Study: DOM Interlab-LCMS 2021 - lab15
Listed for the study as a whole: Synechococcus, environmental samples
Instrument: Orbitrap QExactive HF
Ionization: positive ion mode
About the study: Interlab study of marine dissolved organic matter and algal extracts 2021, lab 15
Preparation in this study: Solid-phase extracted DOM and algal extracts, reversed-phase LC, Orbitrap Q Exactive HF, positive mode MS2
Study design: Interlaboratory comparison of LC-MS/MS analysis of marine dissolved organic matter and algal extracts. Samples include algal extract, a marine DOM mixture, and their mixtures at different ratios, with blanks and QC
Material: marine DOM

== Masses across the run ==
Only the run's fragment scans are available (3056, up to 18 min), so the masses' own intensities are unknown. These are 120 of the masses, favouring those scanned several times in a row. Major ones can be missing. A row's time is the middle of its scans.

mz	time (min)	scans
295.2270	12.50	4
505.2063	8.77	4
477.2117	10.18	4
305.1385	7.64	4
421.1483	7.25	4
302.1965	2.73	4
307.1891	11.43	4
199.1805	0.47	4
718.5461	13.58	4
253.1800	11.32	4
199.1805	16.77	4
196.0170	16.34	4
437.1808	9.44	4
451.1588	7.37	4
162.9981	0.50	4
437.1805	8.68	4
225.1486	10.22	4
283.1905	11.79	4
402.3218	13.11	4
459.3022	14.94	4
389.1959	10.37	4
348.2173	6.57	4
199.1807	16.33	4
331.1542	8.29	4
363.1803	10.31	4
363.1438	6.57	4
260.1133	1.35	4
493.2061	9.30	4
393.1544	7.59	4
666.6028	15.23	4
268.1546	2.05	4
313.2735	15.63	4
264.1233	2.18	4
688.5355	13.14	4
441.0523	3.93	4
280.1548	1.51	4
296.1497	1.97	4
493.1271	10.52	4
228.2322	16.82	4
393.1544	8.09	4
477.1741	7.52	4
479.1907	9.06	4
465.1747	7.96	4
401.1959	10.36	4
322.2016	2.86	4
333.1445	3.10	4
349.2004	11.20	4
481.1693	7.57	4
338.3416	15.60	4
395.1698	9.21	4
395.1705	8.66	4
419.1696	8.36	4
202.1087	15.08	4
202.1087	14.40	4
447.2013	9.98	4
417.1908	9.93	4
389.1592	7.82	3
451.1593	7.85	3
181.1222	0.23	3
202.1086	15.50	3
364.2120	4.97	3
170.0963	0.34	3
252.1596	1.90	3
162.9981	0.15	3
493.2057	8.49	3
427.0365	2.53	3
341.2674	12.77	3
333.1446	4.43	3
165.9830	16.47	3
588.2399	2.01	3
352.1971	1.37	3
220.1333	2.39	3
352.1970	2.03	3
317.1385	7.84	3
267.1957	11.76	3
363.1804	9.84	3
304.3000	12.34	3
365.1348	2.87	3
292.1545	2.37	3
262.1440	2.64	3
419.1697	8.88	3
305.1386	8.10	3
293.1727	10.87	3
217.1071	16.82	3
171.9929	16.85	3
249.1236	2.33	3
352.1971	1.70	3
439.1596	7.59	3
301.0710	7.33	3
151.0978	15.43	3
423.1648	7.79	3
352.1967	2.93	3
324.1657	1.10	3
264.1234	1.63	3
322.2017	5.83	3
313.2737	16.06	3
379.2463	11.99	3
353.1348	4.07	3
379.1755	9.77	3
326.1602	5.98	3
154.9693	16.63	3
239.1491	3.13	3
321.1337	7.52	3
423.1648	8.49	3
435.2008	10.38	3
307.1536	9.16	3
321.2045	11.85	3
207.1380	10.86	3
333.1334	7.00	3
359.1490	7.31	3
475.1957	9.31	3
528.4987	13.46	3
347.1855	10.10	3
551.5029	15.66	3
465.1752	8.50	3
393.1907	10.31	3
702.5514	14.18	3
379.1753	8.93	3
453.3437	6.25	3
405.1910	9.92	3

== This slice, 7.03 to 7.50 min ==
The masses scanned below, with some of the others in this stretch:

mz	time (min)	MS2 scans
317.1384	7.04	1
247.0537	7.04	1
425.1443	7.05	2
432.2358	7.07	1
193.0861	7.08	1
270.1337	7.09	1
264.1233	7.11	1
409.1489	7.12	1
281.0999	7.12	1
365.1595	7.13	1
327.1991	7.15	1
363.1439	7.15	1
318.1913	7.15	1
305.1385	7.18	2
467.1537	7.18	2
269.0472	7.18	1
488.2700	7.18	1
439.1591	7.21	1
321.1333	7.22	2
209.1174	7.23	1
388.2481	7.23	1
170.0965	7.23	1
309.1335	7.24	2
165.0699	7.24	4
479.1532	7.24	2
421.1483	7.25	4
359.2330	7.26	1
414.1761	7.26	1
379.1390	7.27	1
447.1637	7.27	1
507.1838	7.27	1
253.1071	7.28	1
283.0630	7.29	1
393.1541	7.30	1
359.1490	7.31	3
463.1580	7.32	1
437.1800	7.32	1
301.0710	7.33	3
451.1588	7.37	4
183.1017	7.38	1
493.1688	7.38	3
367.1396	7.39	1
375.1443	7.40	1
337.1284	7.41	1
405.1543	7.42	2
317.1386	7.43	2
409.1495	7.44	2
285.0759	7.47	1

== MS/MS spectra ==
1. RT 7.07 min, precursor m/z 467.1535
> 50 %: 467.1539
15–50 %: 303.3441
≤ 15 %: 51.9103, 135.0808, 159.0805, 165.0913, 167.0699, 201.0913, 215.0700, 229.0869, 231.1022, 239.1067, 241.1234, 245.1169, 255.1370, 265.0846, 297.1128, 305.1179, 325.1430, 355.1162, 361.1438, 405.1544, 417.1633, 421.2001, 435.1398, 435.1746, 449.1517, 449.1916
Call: Low-mass fragments fit 135.0808 C9H11O+. No formula scored well. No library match.

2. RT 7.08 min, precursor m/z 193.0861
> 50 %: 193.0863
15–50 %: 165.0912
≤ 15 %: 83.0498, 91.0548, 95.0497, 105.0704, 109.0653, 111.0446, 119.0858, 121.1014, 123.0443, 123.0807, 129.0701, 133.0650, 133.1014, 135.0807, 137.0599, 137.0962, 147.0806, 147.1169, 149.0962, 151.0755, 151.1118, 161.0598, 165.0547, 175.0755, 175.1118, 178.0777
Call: Ion formula C11H13O3+; adduct and structure open.
Annotated peaks: m/z 83.0498 C5H7O+ | m/z 91.0548 C7H7+ | m/z 95.0497 C6H7O+ loss of C5H6O2 | m/z 105.0704 C8H9+ loss of C3H4O3 | m/z 109.0653 C7H9O+ loss of C4H4O2 | m/z 111.0446 C6H7O2+ loss of C5H6O | m/z 119.0858 C9H11+ loss of C2H2O3 | m/z 121.1014 C9H13+ loss of C2O3 | m/z 123.0443 C7H7O2+ loss of C4H6O | m/z 123.0807 C8H11O+ loss of C3H2O2 | m/z 129.0701 C10H9+ loss of CH2O2 + H2O | m/z 133.0650 C9H9O+ loss of C2H4O2 | m/z 135.0807 C9H11O+ loss of C2H2O2 | m/z 137.0599 C8H9O2+ loss of C3H4O | m/z 137.0962 C9H13O+ loss of C2O2 | m/z 147.0806 C10H11O+ loss of CH2O2 | m/z 149.0962 C10H13O+ loss of CO2 | m/z 151.0755 C9H11O2+ loss of C2H2O | m/z 161.0598 C10H9O2+ loss of CH4O | m/z 165.0547 C9H9O3+ loss of C2H4 | m/z 165.0912 C10H13O2+ loss of CO | m/z 175.0755 C11H11O2+ loss of H2O | m/z 193.0863 C11H13O3+ precursor

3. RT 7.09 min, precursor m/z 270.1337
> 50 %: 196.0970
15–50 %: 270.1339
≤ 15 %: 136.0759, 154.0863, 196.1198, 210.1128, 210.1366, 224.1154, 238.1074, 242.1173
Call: Ion formula C13H20NO5+; adduct and structure open.
Annotated peaks: m/z 136.0759 C8H10NO+ | m/z 154.0863 C8H12NO2+ | m/z 196.0970 C10H14NO3+ loss of C3H6O2 | m/z 238.1074 C12H16NO4+ loss of CH4O | m/z 270.1339 C13H20NO5+ precursor

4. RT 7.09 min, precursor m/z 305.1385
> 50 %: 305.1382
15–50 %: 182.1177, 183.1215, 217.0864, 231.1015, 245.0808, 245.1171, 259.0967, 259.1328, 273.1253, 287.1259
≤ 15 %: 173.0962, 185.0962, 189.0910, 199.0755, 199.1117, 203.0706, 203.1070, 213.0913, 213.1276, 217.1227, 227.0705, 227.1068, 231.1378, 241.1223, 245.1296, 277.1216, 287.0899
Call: Ion formula C17H21O5+; adduct and structure open.
Annotated peaks: m/z 173.0962 C12H13O+ | m/z 185.0962 C13H13O+ | m/z 189.0910 C12H13O2+ | m/z 199.0755 C13H11O2+ | m/z 199.1117 C14H15O+ | m/z 203.0706 C12H11O3+ | m/z 203.1070 C13H15O2+ | m/z 213.0913 C14H13O2+ loss of C3H8O3 | m/z 213.1276 C15H17O+ loss of C2H4O4 | m/z 217.0864 C13H13O3+ loss of C4H8O2 | m/z 217.1227 C14H17O2+ loss of C3H4O3 | m/z 227.0705 C14H11O3+ | m/z 227.1068 C15H15O2+ loss of C2H6O3 | m/z 231.1015 C14H15O3+ loss of C3H6O2 | m/z 231.1378 C15H19O2+ loss of C2H2O3 | m/z 241.1223 C16H17O2+ loss of CH2O2 + H2O | m/z 245.0808 C14H13O4+ loss of C3H8O | m/z 245.1171 C15H17O3+ loss of C2H4O2 | m/z 259.0967 C15H15O4+ loss of C2H6O | m/z 259.1328 C16H19O3+ loss of CH2O2 | m/z 305.1382 C17H21O5+ precursor

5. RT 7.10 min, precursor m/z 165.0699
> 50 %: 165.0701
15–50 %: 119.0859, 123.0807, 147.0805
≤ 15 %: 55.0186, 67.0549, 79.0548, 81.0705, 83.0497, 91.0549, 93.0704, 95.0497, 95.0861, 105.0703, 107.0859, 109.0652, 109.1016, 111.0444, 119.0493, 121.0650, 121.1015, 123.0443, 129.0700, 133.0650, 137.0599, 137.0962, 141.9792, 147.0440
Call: Low-mass fragments fit 91.0549 C7H7+. Commonly read as 91.0549 (benzyl or tropylium), though other structures fit. No formula scored well. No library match.

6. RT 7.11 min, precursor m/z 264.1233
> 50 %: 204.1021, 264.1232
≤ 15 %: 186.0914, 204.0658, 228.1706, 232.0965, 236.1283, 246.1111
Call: Ion formula C14H18NO4+; adduct and structure open.
Annotated peaks: m/z 186.0914 C12H12NO+ loss of C2H6O3 | m/z 204.1021 C12H14NO2+ loss of C2H4O2 | m/z 264.1232 C14H18NO4+ precursor

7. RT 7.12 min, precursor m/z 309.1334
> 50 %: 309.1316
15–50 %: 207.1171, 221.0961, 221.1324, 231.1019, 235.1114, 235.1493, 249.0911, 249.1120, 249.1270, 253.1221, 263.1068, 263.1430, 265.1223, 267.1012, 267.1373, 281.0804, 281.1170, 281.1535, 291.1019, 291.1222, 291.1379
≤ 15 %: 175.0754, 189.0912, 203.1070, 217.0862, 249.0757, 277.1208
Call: Ion formula C16H21O6+; adduct and structure open. Another ion of the same compound would help confirm this.

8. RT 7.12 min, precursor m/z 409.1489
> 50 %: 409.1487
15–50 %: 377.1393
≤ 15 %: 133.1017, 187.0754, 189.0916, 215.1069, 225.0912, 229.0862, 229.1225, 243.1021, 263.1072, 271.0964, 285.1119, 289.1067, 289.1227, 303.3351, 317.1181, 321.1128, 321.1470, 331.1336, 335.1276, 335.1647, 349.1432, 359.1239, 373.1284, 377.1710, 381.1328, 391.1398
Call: Best ion formula, uncertain: C20H25O9+.

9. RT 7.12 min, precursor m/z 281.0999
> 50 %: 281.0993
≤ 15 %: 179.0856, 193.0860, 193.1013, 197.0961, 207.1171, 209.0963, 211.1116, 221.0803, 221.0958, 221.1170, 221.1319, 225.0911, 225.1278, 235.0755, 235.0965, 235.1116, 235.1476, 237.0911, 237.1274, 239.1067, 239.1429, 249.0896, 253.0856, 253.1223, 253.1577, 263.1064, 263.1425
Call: Mass differences fit C2H4O2 to 221.0803. No formula scored well. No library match.

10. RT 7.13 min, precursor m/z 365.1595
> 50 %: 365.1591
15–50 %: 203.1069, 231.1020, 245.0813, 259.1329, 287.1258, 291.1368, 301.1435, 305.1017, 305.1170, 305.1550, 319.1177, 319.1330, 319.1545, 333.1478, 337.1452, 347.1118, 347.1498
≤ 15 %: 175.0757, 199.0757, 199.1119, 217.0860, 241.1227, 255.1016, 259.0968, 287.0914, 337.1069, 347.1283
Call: Ion formula C19H25O7+; adduct and structure open.
Annotated peaks: m/z 175.0757 C11H11O2+ | m/z 199.0757 C13H11O2+ | m/z 199.1119 C14H15O+ | m/z 203.1069 C13H15O2+ | m/z 217.0860 C13H13O3+ | m/z 231.1020 C14H15O3+ | m/z 241.1227 C16H17O2+ | m/z 245.0813 C14H13O4+ | m/z 255.1016 C16H15O3+ | m/z 259.0968 C15H15O4+ | m/z 259.1329 C16H19O3+ | m/z 287.0914 C16H15O5+ | m/z 301.1435 C18H21O4+ loss of CH2O2 + H2O | m/z 319.1177 C17H19O6+ loss of C2H6O | m/z 319.1545 C18H23O5+ loss of CH2O2 | m/z 347.1498 C19H23O6+ loss of H2O | m/z 365.1591 C19H25O7+ precursor

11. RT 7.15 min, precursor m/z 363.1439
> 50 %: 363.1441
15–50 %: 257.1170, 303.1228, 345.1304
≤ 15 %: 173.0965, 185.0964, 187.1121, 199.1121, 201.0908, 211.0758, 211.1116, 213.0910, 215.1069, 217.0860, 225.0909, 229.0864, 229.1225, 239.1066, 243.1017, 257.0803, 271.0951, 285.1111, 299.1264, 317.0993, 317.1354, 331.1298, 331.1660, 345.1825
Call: C19H23O7+; most likely C19H22O7 as [M+H]+. No structure assigned.
Chance of each structure for C19H22O7 [M+H]+: Nagilactone C, CC(C)c1oc(=O)cc2c1C(O)C1OC(=O)C3(C)C(O)C4OC4C2(C)C13: 0.14 | other: 0.86
Annotated peaks: m/z 173.0965 C12H13O+ | m/z 185.0964 C13H13O+ | m/z 187.1121 C13H15O+ | m/z 199.1121 C14H15O+ | m/z 201.0908 C13H13O2+ | m/z 211.0758 C14H11O2+ | m/z 211.1116 C15H15O+ | m/z 213.0910 C14H13O2+ | m/z 215.1069 C14H15O2+ | m/z 217.0860 C13H13O3+ | m/z 225.0909 C15H13O2+ | m/z 229.0864 C14H13O3+ | m/z 229.1225 C15H17O2+ | m/z 239.1066 C16H15O2+ | m/z 243.1017 C15H15O3+ | m/z 303.1228 C17H19O5+ loss of C2H4O2 | m/z 363.1441 C19H23O7+ precursor

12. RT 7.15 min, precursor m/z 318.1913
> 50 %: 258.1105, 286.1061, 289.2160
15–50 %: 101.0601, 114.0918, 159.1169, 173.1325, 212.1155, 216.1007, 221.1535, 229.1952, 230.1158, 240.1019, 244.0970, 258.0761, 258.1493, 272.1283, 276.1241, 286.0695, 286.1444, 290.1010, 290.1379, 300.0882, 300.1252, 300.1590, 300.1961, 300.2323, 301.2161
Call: Low-mass fragments fit 114.0918 C6H12NO+, 101.0601 C5H9O2+. No formula scored well. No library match.

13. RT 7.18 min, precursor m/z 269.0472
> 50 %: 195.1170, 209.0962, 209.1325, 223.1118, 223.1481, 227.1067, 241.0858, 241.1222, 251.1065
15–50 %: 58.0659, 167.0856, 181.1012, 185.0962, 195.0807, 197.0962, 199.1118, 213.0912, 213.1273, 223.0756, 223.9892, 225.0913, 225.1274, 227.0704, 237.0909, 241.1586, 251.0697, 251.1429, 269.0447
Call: Mass differences fit C2H7N to 223.9892. Low-mass fragments fit 58.0659 C3H8N+. No formula scored well. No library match.

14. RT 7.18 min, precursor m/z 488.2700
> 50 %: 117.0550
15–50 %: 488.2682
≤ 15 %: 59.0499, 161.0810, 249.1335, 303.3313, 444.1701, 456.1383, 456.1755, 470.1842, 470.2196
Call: C20H42NO12+; most likely C20H38O12 as [M+NH4]+. No structure assigned.
Chance of each structure for C20H38O12 [M+NH4]+: COC(=O)COCCOCCOCCOCCOCCOCCOCCOCC(=O)OC: 0.46 | O=C(O)CCOCCOCCOCCOCCOCCOCCOCCOCCC(=O)O: 0.08 | other: 0.46
Annotated peaks: m/z 59.0499 C3H7O+ | m/z 117.0550 C5H9O3+ | m/z 161.0810 C7H13O4+ | m/z 249.1335 C11H21O6+ | m/z 488.2682 C20H42NO12+ precursor

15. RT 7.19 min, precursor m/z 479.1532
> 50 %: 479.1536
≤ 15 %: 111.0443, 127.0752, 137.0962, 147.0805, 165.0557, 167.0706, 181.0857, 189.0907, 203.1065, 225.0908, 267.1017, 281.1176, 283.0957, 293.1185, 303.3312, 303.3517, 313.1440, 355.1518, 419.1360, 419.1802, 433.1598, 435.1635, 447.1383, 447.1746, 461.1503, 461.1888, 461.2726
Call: Best ion formula, uncertain: C21H28NaO11+. This scan alone may not settle the call.
Annotated peaks: m/z 111.0443 C6H7O2+ | m/z 127.0752 C7H11O2+ | m/z 137.0962 C9H13O+ | m/z 147.0805 C10H11O+ | m/z 165.0557 C9H9O3+ | m/z 167.0706 C9H11O3+ | m/z 181.0857 C10H13O3+ | m/z 189.0907 C12H13O2+ | m/z 203.1065 C13H15O2+ | m/z 225.0908 C15H13O2+ | m/z 281.1176 C18H17O3+ | m/z 283.0957 C15H16NaO4+ | m/z 293.1185 C19H17O3+ | m/z 313.1440 C19H21O4+ | m/z 355.1518 C19H24NaO5+ | m/z 419.1360 C21H23O9+ | m/z 435.1635 C20H28NaO9+ loss of CO2 | m/z 479.1536 C21H28NaO11+ precursor

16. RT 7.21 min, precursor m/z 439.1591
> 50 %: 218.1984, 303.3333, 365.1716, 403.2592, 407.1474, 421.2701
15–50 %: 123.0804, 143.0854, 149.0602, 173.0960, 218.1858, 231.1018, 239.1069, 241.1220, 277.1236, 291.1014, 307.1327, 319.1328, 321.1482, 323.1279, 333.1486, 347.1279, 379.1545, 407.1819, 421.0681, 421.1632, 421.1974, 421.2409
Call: Low-mass fragments fit 143.0854 C11H11+. No formula scored well. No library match.

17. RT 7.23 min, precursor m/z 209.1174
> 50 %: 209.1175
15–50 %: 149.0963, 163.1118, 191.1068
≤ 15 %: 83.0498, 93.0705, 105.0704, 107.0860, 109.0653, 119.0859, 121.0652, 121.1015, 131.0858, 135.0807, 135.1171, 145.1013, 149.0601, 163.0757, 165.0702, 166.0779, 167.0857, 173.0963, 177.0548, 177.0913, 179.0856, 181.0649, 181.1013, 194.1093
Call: Ion formula C12H17O3+; adduct and structure open.
Annotated peaks: m/z 83.0498 C5H7O+ | m/z 93.0705 C7H9+ | m/z 105.0704 C8H9+ | m/z 107.0860 C8H11+ | m/z 109.0653 C7H9O+ | m/z 119.0859 C9H11+ loss of C3H6O3 | m/z 121.0652 C8H9O+ loss of C4H8O2 | m/z 121.1015 C9H13+ loss of C3H4O3 | m/z 131.0858 C10H11+ loss of C2H6O3 | m/z 135.0807 C9H11O+ loss of C3H6O2 | m/z 135.1171 C10H15+ loss of C2H2O3 | m/z 145.1013 C11H13+ loss of CH2O2 + H2O | m/z 149.0601 C9H9O2+ loss of C3H8O | m/z 149.0963 C10H13O+ loss of C2H4O2 | m/z 163.0757 C10H11O2+ loss of C2H6O | m/z 163.1118 C11H15O+ loss of CH2O2 | m/z 173.0963 C12H13O+ loss of 2 H2O | m/z 177.0913 C11H13O2+ loss of CH4O | m/z 191.1068 C12H15O2+ loss of H2O | m/z 209.1175 C12H17O3+ precursor

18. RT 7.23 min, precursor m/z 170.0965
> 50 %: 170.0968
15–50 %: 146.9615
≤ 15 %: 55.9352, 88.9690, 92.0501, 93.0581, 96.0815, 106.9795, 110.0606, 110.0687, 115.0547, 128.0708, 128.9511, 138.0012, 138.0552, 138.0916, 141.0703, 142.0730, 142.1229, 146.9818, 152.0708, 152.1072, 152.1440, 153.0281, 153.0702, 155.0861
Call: Best ion formula, uncertain: C12H12N+. This scan alone may not settle the call.

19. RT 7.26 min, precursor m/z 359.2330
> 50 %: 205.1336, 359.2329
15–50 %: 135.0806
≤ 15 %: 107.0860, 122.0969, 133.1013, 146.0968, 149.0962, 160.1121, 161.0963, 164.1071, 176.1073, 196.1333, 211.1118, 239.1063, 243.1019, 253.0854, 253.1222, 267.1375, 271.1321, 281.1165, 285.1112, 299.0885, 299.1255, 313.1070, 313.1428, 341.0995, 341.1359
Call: Candidate ion formulas, none certain: C21H31N2O3+, score 0.87. If right, neutral C21H30N2O3, [M+H]+. Under C21H31N2O3+: fragment formulas: 243.1019 C15H15O3+, 211.1118 C15H15O+, 205.1336 C12H17N2O+, 196.1333 C11H18NO2+, 176.1073 C11H14NO+, 164.1071 C10H14NO+, 161.0963 C11H13O+, 160.1121 C11H14N+, 149.0962 C10H13O+, 146.0968 C10H12N+, 135.0806 C9H11O+, 133.1013 C10H13+, 122.0969 C8H12N+, 107.0860 C8H11+. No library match.

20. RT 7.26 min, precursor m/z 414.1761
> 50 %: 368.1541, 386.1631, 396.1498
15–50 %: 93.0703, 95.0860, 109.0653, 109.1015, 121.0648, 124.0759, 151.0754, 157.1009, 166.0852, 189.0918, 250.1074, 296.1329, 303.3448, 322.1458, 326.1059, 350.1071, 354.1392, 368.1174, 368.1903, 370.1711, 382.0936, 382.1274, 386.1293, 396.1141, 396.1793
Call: Low-mass fragments fit 124.0759 C7H10NO+, 109.1015 C8H13+, 109.0653 C7H9O+, 95.0860 C7H11+, 93.0703 C7H9+. No formula scored well. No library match.

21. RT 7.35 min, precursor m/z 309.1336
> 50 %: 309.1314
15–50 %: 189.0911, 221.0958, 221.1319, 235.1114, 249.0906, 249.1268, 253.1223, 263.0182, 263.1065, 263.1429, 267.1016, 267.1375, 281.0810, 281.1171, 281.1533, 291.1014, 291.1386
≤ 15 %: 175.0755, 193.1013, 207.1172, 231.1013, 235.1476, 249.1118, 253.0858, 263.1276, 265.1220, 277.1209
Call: Ion formula C16H21O6+; adduct and structure open. Another ion of the same compound would help confirm this.

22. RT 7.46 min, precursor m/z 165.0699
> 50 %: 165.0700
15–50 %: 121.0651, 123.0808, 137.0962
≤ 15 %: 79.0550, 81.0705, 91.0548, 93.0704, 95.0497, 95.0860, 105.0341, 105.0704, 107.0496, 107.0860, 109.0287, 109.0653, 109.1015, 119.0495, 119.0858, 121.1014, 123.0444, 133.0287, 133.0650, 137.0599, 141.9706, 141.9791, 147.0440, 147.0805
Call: Low-mass fragments fit 91.0548 C7H7+. Commonly read as 91.0548 (benzyl or tropylium), though other structures fit. No formula scored well. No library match.

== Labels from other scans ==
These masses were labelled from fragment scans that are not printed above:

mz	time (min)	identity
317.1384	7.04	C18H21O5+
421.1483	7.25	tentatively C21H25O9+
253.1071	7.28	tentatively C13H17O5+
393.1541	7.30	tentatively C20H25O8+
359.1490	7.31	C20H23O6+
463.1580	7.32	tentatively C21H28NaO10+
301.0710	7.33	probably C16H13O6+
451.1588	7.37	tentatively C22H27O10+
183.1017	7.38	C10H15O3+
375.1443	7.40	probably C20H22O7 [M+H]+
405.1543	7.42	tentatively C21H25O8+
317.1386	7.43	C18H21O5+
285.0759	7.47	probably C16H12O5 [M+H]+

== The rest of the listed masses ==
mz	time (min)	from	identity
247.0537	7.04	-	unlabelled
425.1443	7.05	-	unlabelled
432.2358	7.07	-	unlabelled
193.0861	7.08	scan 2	C11H13O3+
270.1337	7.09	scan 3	C13H20NO5+
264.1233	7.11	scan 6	C14H18NO4+
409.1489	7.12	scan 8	tentatively C20H25O9+
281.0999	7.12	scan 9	unlabelled
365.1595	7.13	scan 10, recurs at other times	C19H25O7+ (perhaps background, or a peak's tail)
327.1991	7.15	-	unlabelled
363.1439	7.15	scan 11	probably C19H22O7 [M+H]+
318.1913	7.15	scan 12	unlabelled
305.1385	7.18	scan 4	C17H21O5+
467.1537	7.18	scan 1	unlabelled
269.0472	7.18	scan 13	unlabelled
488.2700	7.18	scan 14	probably C20H38O12 [M+NH4]+, in a PEG-type series, so probably a contaminant
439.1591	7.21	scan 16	unlabelled
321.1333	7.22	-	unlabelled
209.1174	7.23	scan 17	C12H17O3+
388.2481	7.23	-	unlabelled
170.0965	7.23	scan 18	tentatively C12H12N+
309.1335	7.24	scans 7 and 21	probably C16H21O6+
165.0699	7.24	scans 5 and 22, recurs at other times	unlabelled (perhaps background, or a peak's tail)
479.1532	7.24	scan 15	tentatively C21H28NaO11+
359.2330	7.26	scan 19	unlabelled
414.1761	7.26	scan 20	unlabelled
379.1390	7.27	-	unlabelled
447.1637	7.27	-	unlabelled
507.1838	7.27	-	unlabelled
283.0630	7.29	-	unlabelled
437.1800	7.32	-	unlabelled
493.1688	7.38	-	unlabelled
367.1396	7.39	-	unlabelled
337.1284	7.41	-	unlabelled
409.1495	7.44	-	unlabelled